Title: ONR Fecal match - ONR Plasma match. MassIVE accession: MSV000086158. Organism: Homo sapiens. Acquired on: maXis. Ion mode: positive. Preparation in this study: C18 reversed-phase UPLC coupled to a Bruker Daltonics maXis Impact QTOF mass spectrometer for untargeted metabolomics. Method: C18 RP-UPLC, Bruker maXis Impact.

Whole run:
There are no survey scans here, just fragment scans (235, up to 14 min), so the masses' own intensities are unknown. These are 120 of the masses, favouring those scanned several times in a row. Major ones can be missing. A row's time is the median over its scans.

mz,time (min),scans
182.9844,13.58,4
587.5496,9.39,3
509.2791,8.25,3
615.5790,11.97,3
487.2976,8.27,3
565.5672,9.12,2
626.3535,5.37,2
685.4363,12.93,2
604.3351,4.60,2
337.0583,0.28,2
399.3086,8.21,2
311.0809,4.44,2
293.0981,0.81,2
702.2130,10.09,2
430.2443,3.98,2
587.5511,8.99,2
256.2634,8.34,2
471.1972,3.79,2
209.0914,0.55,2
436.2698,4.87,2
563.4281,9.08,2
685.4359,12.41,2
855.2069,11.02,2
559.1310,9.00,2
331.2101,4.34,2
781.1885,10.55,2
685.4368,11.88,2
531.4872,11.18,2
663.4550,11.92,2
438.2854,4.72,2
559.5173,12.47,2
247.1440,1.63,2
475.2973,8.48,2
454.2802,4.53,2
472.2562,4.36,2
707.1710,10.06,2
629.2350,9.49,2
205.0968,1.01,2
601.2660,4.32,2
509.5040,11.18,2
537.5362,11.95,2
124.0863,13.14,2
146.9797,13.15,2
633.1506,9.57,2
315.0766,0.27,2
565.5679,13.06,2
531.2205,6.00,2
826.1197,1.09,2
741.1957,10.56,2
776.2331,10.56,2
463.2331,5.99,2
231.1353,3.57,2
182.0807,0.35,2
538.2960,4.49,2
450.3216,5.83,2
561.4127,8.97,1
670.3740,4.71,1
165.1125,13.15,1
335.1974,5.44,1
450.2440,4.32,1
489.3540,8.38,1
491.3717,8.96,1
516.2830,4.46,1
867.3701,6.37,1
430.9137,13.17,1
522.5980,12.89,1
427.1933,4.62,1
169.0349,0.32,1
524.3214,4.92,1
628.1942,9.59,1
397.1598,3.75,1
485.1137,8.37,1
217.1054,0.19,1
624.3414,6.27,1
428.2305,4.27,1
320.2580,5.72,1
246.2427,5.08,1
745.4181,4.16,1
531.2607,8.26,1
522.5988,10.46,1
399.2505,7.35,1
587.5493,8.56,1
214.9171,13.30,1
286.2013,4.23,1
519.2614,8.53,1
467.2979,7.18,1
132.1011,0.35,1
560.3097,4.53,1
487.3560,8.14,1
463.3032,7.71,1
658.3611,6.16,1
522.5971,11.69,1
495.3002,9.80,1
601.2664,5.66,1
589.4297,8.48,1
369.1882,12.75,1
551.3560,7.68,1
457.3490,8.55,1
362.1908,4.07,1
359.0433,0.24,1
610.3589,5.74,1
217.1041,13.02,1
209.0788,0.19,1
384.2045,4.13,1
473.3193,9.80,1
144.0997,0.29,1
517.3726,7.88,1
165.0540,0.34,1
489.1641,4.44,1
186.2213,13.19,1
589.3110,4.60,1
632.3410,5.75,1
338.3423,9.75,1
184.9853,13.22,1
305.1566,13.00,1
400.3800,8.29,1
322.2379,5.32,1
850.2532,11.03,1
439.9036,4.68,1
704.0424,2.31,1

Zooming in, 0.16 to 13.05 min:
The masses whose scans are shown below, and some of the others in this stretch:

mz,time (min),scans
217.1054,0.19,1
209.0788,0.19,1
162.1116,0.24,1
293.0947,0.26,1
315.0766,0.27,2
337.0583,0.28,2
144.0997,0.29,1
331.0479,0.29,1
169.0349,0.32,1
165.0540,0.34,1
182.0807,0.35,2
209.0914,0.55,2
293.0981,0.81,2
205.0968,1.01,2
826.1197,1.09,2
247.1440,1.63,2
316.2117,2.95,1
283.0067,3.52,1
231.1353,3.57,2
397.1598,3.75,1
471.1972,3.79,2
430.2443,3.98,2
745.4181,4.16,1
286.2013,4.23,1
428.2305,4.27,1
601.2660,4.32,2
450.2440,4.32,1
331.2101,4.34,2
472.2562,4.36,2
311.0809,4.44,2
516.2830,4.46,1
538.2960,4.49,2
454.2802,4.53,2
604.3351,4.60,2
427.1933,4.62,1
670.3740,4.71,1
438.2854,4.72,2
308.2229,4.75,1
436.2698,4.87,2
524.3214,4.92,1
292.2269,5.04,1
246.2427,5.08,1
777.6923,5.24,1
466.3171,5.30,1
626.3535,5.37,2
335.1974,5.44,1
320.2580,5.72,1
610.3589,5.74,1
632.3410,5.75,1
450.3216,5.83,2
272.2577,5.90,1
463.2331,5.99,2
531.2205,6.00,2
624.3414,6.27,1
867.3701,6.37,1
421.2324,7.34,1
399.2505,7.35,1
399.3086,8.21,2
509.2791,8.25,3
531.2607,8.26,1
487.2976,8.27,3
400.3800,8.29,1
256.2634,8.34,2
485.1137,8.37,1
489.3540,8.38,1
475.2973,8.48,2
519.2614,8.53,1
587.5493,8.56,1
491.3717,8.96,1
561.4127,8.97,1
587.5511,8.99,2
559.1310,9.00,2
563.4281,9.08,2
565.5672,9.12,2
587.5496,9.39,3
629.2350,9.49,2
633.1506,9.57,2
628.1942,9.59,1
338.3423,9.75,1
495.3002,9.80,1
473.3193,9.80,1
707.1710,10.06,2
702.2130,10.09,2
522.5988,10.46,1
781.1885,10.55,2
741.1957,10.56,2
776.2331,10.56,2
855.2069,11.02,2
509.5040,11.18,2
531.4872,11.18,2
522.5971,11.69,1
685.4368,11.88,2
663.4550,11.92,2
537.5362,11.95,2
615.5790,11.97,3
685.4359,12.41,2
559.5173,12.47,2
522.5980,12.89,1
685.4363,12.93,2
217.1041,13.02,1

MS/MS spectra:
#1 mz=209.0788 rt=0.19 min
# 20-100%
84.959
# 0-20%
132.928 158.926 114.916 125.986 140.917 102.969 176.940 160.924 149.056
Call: Best ion formula, uncertain: C9H14NaO4+. This ion alone may not settle the call. Much of the strong signal is not assigned to this ion.

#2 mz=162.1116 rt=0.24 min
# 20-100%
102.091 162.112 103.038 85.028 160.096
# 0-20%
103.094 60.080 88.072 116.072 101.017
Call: Ion formula C7H16NO3+; adduct and structure open.
Peaks:
  60.080 C3H10N+
  85.028 C4H5O2+
  102.091 C5H12NO+
  103.038 C4H7O3+
  162.112 precursor

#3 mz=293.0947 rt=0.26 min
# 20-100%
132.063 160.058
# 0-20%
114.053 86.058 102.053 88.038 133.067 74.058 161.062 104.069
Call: [M+H]+ of C10H16N2O8, probably EDTA, O=C(O)CN(CCN(CC(=O)O)CC(=O)O)CC(=O)O. Class: Carboxylic acids and derivatives.
Structure candidates for C10H16N2O8 [M+H]+, most likely first:
  80% EDTA, O=C(O)CN(CCN(CC(=O)O)CC(=O)O)CC(=O)O
  5% CC(=O)ON(CCN(CC(=O)O)CC(=O)O)CC(=O)O
  5% O=CC(O)N(CCN(CC(=O)O)CC(=O)O)CC(=O)O
  10% something else
Peaks:
  86.058 C4H8NO+
  88.038 C3H6NO2+
  102.053 C4H8NO2+
  114.053 C5H8NO2+
  132.063 C5H10NO3+
  160.058 C6H10NO4+ (*CCN(CC(=O)O)CC(=O)O)

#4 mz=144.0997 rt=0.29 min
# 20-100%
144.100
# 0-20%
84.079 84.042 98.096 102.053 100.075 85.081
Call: Losses from the precursor: C3H6 to 102.053, C2H4O2 to 84.079. Fragments with one fitting formula: 102.053 C4H8NO2+, 98.096 C6H12N+, 84.079 C5H10N+. Often a marker: 84.079 (lysine or pipecolate immonium); isomers are possible.

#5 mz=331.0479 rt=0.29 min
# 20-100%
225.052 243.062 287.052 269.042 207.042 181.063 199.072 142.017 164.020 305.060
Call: Probably not a sample metabolite as such: calcium adduct ion, CaC15H15O6+.

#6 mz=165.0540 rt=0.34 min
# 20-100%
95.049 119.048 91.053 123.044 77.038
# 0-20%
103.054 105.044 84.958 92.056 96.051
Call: Ion formula C9H9O3+; adduct and structure open.
Peaks:
  77.038 C6H5+
  91.053 C7H7+
  95.049 C6H7O+
  103.054 C8H7+
  119.048 C8H7O+
  123.044 C7H7O2+

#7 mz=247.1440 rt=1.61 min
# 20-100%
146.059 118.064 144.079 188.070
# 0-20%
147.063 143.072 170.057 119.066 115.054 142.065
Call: Ion formula C14H19N2O2+; adduct and structure open. Class: Carboxylic acids and derivatives.
Peaks:
  115.054 C9H7+
  118.064 C8H8N+
  142.065 C10H8N+
  144.079 C10H10N+
  146.059 C9H8NO+
  188.070 C11H10NO2+

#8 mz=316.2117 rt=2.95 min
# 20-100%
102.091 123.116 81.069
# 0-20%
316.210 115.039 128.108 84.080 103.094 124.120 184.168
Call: Ion C16H30NO5+, likely [M+H]+ of C16H29NO5; structure open. Class: Fatty Acyls.
Structure candidates for C16H29NO5 [M+H]+, most likely first:
  11% COC(=O)CCC(=O)OCCN1C(C)(C)CC(O)CC1(C)C
  3% CC1(C)CC(OC(=O)CCCC(=O)O)CC(C)(C)N1CCO (in silico)
  3% COC(=O)CCC(=O)OC1CC(C)(C)N(CCO)C(C)(C)C1 (in silico)
  83% something else
Peaks:
  81.069 C6H9+
  84.080 C5H10N+
  102.091 C5H12NO+
  115.039 C5H7O3+
  123.116 C9H15+
  184.168 C11H22NO+
  316.210 precursor

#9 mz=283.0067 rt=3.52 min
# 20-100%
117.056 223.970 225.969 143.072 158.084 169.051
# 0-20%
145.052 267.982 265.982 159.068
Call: Ion C11H12BrN2O2+, likely [M+H]+ of C11H11BrN2O2; structure open. Class: Indoles and derivatives.
Structure candidates for C11H11BrN2O2 [M+H]+, most likely first:
  46% 5-Bromo-tryptophan, NC(Cc1c[nH]c2ccc(Br)cc12)C(=O)O
  16% 2-amino-3-(6-bromo-1H-indol-3-yl)propanoic acid, NC(Cc1c[nH]c2cc(Br)ccc12)C(=O)O
  38% something else
Peaks:
  223.970 C9H7BrNO+
  265.982 C11H9BrNO2+

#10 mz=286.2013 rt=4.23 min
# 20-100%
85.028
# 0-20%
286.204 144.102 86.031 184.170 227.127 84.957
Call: Lipid: CAR 8:1 (C15H27NO4, [M+H]+). The chain is known only by its carbons and double bonds.
Peaks:
  85.028 C4H5O2+
  144.102 C7H14NO2+
  184.170 C11H22NO+
  227.127 C12H19O4+

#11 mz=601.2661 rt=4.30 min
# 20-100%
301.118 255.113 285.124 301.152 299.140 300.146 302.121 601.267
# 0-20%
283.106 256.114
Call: Ion C33H37N4O7+, likely [M+H]+ of C33H36N4O7; structure open. Class: Tetrapyrroles and derivatives.
Peaks:
  283.106 C16H15N2O3+
  300.146 C20H18N3+
  301.152 C17H21N2O3+
  601.267 precursor

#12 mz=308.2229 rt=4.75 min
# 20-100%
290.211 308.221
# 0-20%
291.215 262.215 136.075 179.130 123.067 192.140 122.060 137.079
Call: Ion C18H30NO3+, likely [M+H]+ of C18H29NO3; structure open. Class: Pyridines and derivatives.
Peaks:
  122.060 C7H8NO+
  136.075 C8H10NO+
  262.215 C17H28NO+
  290.211 C18H28NO2+
  308.221 precursor

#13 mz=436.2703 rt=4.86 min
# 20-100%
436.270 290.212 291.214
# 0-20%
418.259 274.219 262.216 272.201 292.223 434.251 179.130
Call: Ion formula C24H38NO6+; adduct and structure open.
Peaks:
  262.216 C17H28NO+
  272.201 C18H26NO+
  290.212 C18H28NO2+
  418.259 C24H36NO5+
  436.270 precursor

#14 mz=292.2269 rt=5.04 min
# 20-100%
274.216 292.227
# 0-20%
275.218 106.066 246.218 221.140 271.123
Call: Ion C18H30NO2+, likely [M+H]+ of C18H29NO2; structure open.
Peaks:
  106.066 C7H8N+
  246.218 C17H28N+
  274.216 C18H28NO+
  292.227 precursor

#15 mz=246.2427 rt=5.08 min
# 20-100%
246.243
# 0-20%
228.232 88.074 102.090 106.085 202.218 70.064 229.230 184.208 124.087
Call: Ion formula C14H32NO2+; adduct and structure open.
Peaks:
  228.232 C14H30NO+
  246.243 precursor

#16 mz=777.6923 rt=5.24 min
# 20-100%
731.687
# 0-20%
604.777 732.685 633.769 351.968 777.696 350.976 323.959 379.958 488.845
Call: Ion formula C47H94NaO6+; adduct and structure open. Class: Carboxylic acids and derivatives.
Peaks:
  731.687 C46H92NaO4+
  777.696 precursor

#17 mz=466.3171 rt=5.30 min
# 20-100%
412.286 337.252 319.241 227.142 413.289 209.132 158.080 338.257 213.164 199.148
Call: Formula C26H43NO6, ion [M+H]+. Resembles glycocholic acid (CC(CCC(=O)NCC(=O)O)C1CCC2C3C(O)CC4CC(O)CCC4(C)C3CC(O)C12C) but not peak for peak; possibly an isomer. Ambiguous: glycohyocholic acid (CC(CCC(=O)NCC(=O)O)C1CCC2C3C(O)C(O)C4CC(O)CCC4(C)C3CCC12C) fits too. Class: Lipids and lipid-like molecules > Steroids and steroid derivatives.
Peaks:
  158.080 C7H12NO3+
  199.148 C15H19+
  209.132 C16H17+
  213.164 C16H21+
  227.142 C16H19O+
  319.241 C24H31+
  337.252 C24H33O+
  412.286 C26H38NO3+

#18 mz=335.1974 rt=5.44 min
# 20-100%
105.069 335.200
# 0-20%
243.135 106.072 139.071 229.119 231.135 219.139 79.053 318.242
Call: Ion C19H23N6+, likely [M+H]+ of C19H22N6; structure open.
Structure candidates for C19H22N6 [M+H]+, most likely first:
  5% 2-N,4-N-bis(2-phenylethyl)-1,3,5-triazine-2,4,6-triamine, Nc1nc(NCCc2ccccc2)nc(NCCc2ccccc2)n1
  5% Cc1ccccc1CNc1nc(N)nc(NCc2ccccc2C)n1 (in silico)
  3% Cc1ccc(CNc2nc(N)nc(NCc3ccc(C)cc3)n2)cc1 (in silico)
  87% something else
Peaks:
  105.069 C8H9+
  229.119 C11H13N6+
  231.135 C11H15N6+
  243.135 C12H15N6+
  335.200 precursor

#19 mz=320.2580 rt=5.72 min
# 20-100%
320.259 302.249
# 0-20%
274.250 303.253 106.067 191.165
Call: Ion C20H34NO2+, likely [M+H]+ of C20H33NO2; structure open.
Peaks:
  274.250 C19H32N+
  302.249 C20H32NO+
  320.259 precursor

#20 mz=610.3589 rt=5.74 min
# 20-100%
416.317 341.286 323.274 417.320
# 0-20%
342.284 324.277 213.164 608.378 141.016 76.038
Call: Tentatively CC(CCC(=O)NCC(=O)O)C1CCC2C3CCC4CC(OC5OC(C(=O)O)C(O)C(O)C5O)CCC4(C)C3CCC12C or a related isomer (C32H51NO10, [M+H]+). Class: Steroids and steroid derivatives.
Peaks:
  76.038 C2H6NO2+
  141.016 C6H5O4+
  213.164 C16H21+
  323.274 C24H35+
  416.317 C26H42NO3+

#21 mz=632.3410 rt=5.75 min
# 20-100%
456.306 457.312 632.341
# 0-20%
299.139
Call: Elutes with scan 20, and together they fit one molecule, C32H51NO10, as [M+H]+ there and [M+Na]+ here. Tentatively CC(CCC(=O)NCC(=O)O)C1CCC2C3CCC4CC(OC5OC(C(=O)O)C(O)C(O)C5O)CCC4(C)C3CCC12C or a related isomer (C32H51NO10, [M+Na]+). Class: Steroids and steroid derivatives.
Structure candidates for C32H51NO10 [M+Na]+, most likely first:
  40% CC(CCC(=O)NCC(=O)O)C1CCC2C3CCC4CC(OC5OC(C(=O)O)C(O)C(O)C5O)CCC4(C)C3CCC12C
  60% something else
Peaks:
  456.306 C26H43NNaO4+
  632.341 precursor

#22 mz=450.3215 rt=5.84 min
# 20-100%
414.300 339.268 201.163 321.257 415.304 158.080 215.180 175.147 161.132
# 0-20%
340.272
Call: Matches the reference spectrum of Glycoursodeoxycholic acid. Formula C26H43NO5, ion [M+H]+, structure CC(CCC(=O)NCC(=O)O)C1CCC2C3C(O)CC4CC(O)CCC4(C)C3CCC12C. Ambiguous: glycodeoxycholic acid (CC(CCC(=O)NCC(=O)O)C1CCC2C3CCC4CC(O)CCC4(C)C3CC(O)C12C) fits too. Class: Lipids and lipid-like molecules / Steroids and steroid derivatives.
Peaks:
  158.080 C7H12NO3+
  161.132 C12H17+
  175.147 C13H19+
  201.163 C15H21+
  215.180 C16H23+
  321.257 C24H33+
  339.268 C24H35O+
  414.300 C26H40NO3+

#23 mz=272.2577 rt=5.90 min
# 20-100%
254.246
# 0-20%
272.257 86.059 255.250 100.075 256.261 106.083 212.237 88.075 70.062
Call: Ion C16H34NO2+, likely [M+H]+ of C16H33NO2; structure open.
Structure candidates for C16H33NO2 [M+H]+, most likely first:
  11% CCCCCCCCCCCCN1CCOC(O)C1 (in silico)
  89% something else
Peaks:
  86.059 C4H8NO+
  88.075 C4H10NO+
  100.075 C5H10NO+
  212.237 C14H30N+
  254.246 C16H32NO+
  272.257 precursor

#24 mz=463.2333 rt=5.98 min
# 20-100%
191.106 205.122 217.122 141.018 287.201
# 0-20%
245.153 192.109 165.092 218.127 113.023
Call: Ion formula C25H35O8+; adduct and structure open.
Peaks:
  113.023 C5H5O3+
  141.018 C6H5O4+
  191.106 C12H15O2+
  205.122 C13H17O2+
  217.122 C14H17O2+
  245.153 C16H21O2+
  287.201 C19H27O2+

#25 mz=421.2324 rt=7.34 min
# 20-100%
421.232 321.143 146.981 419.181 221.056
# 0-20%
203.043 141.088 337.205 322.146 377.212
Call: Ion C18H39NaO7P+, likely [M+Na]+ of C18H39O7P; structure open. Class: Organic phosphoric acids and derivatives.
Structure candidates for C18H39O7P [M+Na]+, most likely first:
  17% Tri(butoxyethyl)phosphate, CCCCOCCOP(=O)(OCCOCCCC)OCCOCCCC
  83% something else
Peaks:
  141.088 C6H14NaO2+
  146.981 C2H5NaO4P+
  203.043 C6H13NaO4P+
  321.143 C12H27NaO6P+
  421.232 precursor

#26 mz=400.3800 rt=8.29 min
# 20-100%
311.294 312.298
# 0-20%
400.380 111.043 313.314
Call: Ion formula C24H50NO3+; adduct and structure open.
Peaks:
  311.294 C20H39O2+
  400.380 precursor

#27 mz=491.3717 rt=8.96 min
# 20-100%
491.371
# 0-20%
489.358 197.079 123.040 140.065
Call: Best ion formula, uncertain: C28H52NaO5+. This ion alone may not settle the call.

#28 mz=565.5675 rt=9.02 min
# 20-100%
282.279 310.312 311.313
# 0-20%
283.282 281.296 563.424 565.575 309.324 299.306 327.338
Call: Likely N-[2-(hexadecanoylamino)ethyl]octadecanamide, CCCCCCCCCCCCCCCCCC(=O)NCCNC(=O)CCCCCCCCCCCCCCC or a close isomer (C36H72N2O2, [M+H]+). Class: Fatty Acyls. This scan alone may not settle the call.
Peaks:
  281.296 C18H37N2+
  282.279 C18H36NO+
  299.306 C18H39N2O+
  309.324 C20H41N2+

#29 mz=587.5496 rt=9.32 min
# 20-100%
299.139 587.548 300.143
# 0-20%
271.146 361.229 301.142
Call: Ion formula C36H72N2NaO2+; adduct and structure open. This ion alone may not settle the call.

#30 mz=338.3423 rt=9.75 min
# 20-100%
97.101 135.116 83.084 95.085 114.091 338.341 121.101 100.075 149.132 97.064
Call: Ion C22H44NO+, likely [M+H]+ of C22H43NO; structure open. Class: Fatty Acyls.
Peaks:
  83.084 C6H11+
  95.085 C7H11+
  97.064 C6H9O+
  97.101 C7H13+
  100.075 C5H10NO+
  114.091 C6H12NO+
  121.101 C9H13+
  135.116 C10H15+
  149.132 C11H17+
  338.341 precursor

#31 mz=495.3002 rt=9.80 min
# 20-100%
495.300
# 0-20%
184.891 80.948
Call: Ion formula C29H45NaO3P+; adduct and structure open. This ion alone may not settle the call.

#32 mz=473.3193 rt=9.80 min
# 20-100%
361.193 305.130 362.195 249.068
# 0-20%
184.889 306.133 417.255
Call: Ion C29H46O3P+, likely [M+H]+ of C29H45O3P; structure open. Class: Benzene and substituted derivatives.
Structure candidates for C29H45O3P [M+H]+, most likely first:
  25% CC(C)(C)c1ccc(OP(C)(=O)Oc2ccc(C(C)(C)C)cc2C(C)(C)C)c(C(C)(C)C)c1
  14% bis(2,4-ditert-butylphenyl) methyl phosphite, COP(Oc1ccc(C(C)(C)C)cc1C(C)(C)C)Oc1ccc(C(C)(C)C)cc1C(C)(C)C
  11% Cc1cc(C(C)(C)C)c(OP(O)Oc2ccc(C(C)(C)C)cc2C(C)(C)C)c(C(C)(C)C)c1
  50% something else
Peaks:
  305.130 C17H22O3P+
  361.193 C21H30O3P+
  417.255 C25H38O3P+

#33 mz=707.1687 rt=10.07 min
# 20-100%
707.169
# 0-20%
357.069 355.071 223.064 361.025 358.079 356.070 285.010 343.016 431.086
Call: Reads as siloxane background ion. This scan alone may not settle the call.

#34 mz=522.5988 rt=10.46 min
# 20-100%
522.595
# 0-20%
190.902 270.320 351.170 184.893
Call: Best ion formula, uncertain: C36H76N+. This scan alone may not settle the call.

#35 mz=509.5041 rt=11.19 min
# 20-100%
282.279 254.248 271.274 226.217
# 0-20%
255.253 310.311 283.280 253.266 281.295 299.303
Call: Ion C32H65N2O2+, likely [M+H]+ of C32H64N2O2; structure open. Class: Fatty Acyls.
Structure candidates for C32H64N2O2 [M+H]+, most likely first:
  50% N-[2-(tetradecanoylamino)ethyl]hexadecanamide, CCCCCCCCCCCCCCCC(=O)NCCNC(=O)CCCCCCCCCCCCC
  50% something else
Peaks:
  226.217 C14H28NO+
  254.248 C16H32NO+
  271.274 C16H35N2O+
  281.295 C18H37N2+
  282.279 C18H36NO+
  299.303 C18H39N2O+
  310.311 C20H40NO+

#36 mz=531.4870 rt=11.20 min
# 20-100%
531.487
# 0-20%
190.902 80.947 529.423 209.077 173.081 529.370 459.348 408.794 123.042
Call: Comes out with scan 35, and the two masses fit one molecule, C32H64N2O2, as [M+H]+ there and [M+Na]+ here. So this ion is probably C32H64N2NaO2+.

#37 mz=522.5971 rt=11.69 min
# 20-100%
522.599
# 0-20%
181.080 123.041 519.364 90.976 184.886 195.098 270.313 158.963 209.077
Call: Best ion formula, uncertain: C36H76N+. This scan alone may not settle the call.

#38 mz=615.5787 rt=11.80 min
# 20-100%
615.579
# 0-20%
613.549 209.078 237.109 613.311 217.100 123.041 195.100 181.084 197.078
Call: Ion formula C38H76N2NaO2+; adduct and structure open. This ion alone may not settle the call.

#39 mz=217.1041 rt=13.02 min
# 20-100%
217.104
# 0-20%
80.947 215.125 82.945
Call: Reads as inorganic or metal-containing ion. This scan alone may not settle the call.

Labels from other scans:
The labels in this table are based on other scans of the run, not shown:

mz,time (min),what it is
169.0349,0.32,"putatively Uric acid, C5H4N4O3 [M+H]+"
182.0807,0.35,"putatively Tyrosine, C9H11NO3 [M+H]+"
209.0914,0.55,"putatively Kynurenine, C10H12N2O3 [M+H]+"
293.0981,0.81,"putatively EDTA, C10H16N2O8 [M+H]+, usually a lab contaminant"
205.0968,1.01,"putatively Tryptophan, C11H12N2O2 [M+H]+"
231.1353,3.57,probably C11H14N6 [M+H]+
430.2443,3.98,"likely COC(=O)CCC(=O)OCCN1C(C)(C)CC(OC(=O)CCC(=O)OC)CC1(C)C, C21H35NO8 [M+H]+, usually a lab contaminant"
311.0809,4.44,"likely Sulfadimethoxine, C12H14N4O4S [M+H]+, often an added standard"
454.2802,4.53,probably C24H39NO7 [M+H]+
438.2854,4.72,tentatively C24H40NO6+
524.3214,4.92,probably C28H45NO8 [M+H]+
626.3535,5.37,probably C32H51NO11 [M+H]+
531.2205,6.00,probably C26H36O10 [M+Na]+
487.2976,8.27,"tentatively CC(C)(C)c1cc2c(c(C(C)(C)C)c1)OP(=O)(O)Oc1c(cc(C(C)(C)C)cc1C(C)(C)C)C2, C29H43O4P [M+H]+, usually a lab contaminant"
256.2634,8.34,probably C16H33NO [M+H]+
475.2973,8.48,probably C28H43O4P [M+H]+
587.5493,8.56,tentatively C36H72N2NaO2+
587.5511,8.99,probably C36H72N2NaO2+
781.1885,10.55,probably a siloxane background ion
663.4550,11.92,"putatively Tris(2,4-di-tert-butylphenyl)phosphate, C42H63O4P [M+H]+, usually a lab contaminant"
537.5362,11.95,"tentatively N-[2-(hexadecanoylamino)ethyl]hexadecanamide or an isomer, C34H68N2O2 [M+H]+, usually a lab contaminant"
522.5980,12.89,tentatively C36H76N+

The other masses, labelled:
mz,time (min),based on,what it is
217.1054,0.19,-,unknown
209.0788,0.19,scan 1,tentatively C9H14NaO4+ (the spectrum may be mixed)
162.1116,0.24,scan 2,C7H16NO3+
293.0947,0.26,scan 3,"likely EDTA, C10H16N2O8 [M+H]+, usually a lab contaminant"
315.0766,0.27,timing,"probably [M+Na]+ of the molecule that gives 293.0947 (likely EDTA), usually a lab contaminant"
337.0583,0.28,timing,"probably [M+2Na-H]+ of the molecule that gives 293.0947 (likely EDTA), usually a lab contaminant"
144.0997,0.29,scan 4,unknown
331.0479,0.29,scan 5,probably a calcium adduct ion
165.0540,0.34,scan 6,C9H9O3+
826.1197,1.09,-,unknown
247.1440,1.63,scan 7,C14H19N2O2+
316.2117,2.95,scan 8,probably C16H29NO5 [M+H]+
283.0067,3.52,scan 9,probably C11H11BrN2O2 [M+H]+
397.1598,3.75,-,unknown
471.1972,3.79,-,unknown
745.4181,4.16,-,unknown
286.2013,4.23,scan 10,"CAR 8:1, C15H27NO4 [M+H]+"
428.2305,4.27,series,"probably a PEG-type polymer or detergent, in a series with steps of C2H4O"
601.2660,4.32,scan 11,probably C33H36N4O7 [M+H]+
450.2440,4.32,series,"probably a PEG-type polymer or detergent, in a series with steps of C2H4O"
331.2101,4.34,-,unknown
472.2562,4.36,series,"probably a PEG-type polymer or detergent, in a series with steps of C2H4O"
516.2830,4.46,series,"probably a PEG-type polymer or detergent, in a series with steps of C2H4O"
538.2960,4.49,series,"probably a PEG-type polymer or detergent, in a series with steps of C2H4O"
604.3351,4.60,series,"probably a PEG-type polymer or detergent, in a series with steps of C2H4O"
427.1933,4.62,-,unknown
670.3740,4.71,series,"probably a PEG-type polymer or detergent, in a series with steps of C2H4O"
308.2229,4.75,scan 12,probably C18H29NO3 [M+H]+
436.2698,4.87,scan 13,C24H38NO6+
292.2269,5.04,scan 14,probably C18H29NO2 [M+H]+
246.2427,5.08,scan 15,C14H32NO2+
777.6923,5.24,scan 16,C47H94NaO6+
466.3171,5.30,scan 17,"tentatively glycocholic acid or an isomer, C26H43NO6 [M+H]+"
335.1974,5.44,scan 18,probably C19H22N6 [M+H]+
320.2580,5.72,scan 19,probably C20H33NO2 [M+H]+
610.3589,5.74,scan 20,"tentatively CC(CCC(=O)NCC(=O)O)C1CCC2C3CCC4CC(OC5OC(C(=O)O)C(O)C(O)C5O)CCC4(C)C3CCC12C or an isomer, C32H51NO10 [M+H]+"
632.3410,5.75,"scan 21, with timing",probably [M+Na]+ of the molecule that gives 610.3589 (C32H51NO10)
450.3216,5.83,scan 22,"putatively Glycoursodeoxycholic acid or an isomer, C26H43NO5 [M+H]+"
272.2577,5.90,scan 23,probably C16H33NO2 [M+H]+
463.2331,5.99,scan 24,C25H35O8+
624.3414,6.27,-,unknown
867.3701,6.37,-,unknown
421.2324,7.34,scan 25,probably C18H39O7P [M+Na]+
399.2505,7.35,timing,probably [M+H]+ of the molecule that gives 421.2324 (C18H39O7P)
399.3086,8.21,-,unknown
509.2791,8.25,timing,"probably [M+Na]+ of the molecule that gives 487.2976 (C29H43O4P), usually a lab contaminant"
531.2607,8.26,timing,"probably [M+2Na-H]+ of the molecule that gives 487.2976 (C29H43O4P), usually a lab contaminant"
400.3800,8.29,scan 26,C24H50NO3+
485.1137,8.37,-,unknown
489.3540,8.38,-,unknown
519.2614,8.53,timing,probably [M+2Na-H]+ of the molecule that gives 475.2973 (C28H43O4P)
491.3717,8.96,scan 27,tentatively C28H52NaO5+
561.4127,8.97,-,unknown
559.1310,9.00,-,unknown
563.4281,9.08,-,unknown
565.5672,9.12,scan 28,"likely N-[2-(hexadecanoylamino)ethyl]octadecanamide or an isomer, C36H72N2O2 [M+H]+, usually a lab contaminant"
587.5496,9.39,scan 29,probably C36H72N2NaO2+
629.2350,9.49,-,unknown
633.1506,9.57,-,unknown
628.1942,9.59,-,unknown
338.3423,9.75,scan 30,probably C22H43NO [M+H]+
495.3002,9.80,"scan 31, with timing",probably [M+Na]+ of the molecule that gives 473.3193 (C29H45O3P)
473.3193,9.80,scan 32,probably C29H45O3P [M+H]+
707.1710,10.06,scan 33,probably a siloxane background ion
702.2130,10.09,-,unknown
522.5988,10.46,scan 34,tentatively C36H76N+
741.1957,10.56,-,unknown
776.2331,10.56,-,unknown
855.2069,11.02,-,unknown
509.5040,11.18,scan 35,probably C32H64N2O2 [M+H]+
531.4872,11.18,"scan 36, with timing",probably [M+Na]+ of the molecule that gives 509.5040 (C32H64N2O2)
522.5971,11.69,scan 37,tentatively C36H76N+
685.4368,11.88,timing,"probably [M+Na]+ of the molecule that gives 663.4550 (putatively Tris(2,4-di-tert-butylphenyl)phosphate), usually a lab contaminant"
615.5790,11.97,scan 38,probably C38H76N2NaO2+
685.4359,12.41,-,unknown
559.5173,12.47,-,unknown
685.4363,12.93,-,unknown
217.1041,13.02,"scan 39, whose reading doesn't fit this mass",unknown

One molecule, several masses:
- At 0.26 min, 3 masses probably come from one molecule, likely EDTA (C10H16N2O8), usually a lab contaminant: 293.0947 [M+H]+, 315.0766 [M+Na]+ and 337.0583 [M+2Na-H]+.
- At 5.74 min, 2 masses probably come from one molecule, tentatively CC(CCC(=O)NCC(=O)O)C1CCC2C3CCC4CC(OC5OC(C(=O)O)C(O)C(O)C5O)CCC4(C)C3CCC12C or an isomer (C32H51NO10): 610.3589 [M+H]+ and 632.3410 [M+Na]+.
- At 7.34 min, 2 masses probably come from one molecule, C18H39O7P: 421.2324 [M+Na]+ and 399.2505 [M+H]+.
- At 8.27 min, 3 masses probably come from one molecule, tentatively CC(C)(C)c1cc2c(c(C(C)(C)C)c1)OP(=O)(O)Oc1c(cc(C(C)(C)C)cc1C(C)(C)C)C2 (C29H43O4P), usually a lab contaminant: 487.2976 [M+H]+, 509.2791 [M+Na]+ and 531.2607 [M+2Na-H]+.
- At 8.48 min, 2 masses probably come from one molecule, C28H43O4P: 475.2973 [M+H]+ and 519.2614 [M+2Na-H]+.
- At 9.80 min, 2 masses probably come from one molecule, C29H45O3P: 473.3193 [M+H]+ and 495.3002 [M+Na]+.
- At 11.18 min, 2 masses probably come from one molecule, C32H64N2O2: 509.5040 [M+H]+ and 531.4872 [M+Na]+.
- At 11.92 min, 2 masses probably come from one molecule, putatively Tris(2,4-di-tert-butylphenyl)phosphate (C42H63O4P), usually a lab contaminant: 663.4550 [M+H]+ and 685.4368 [M+Na]+.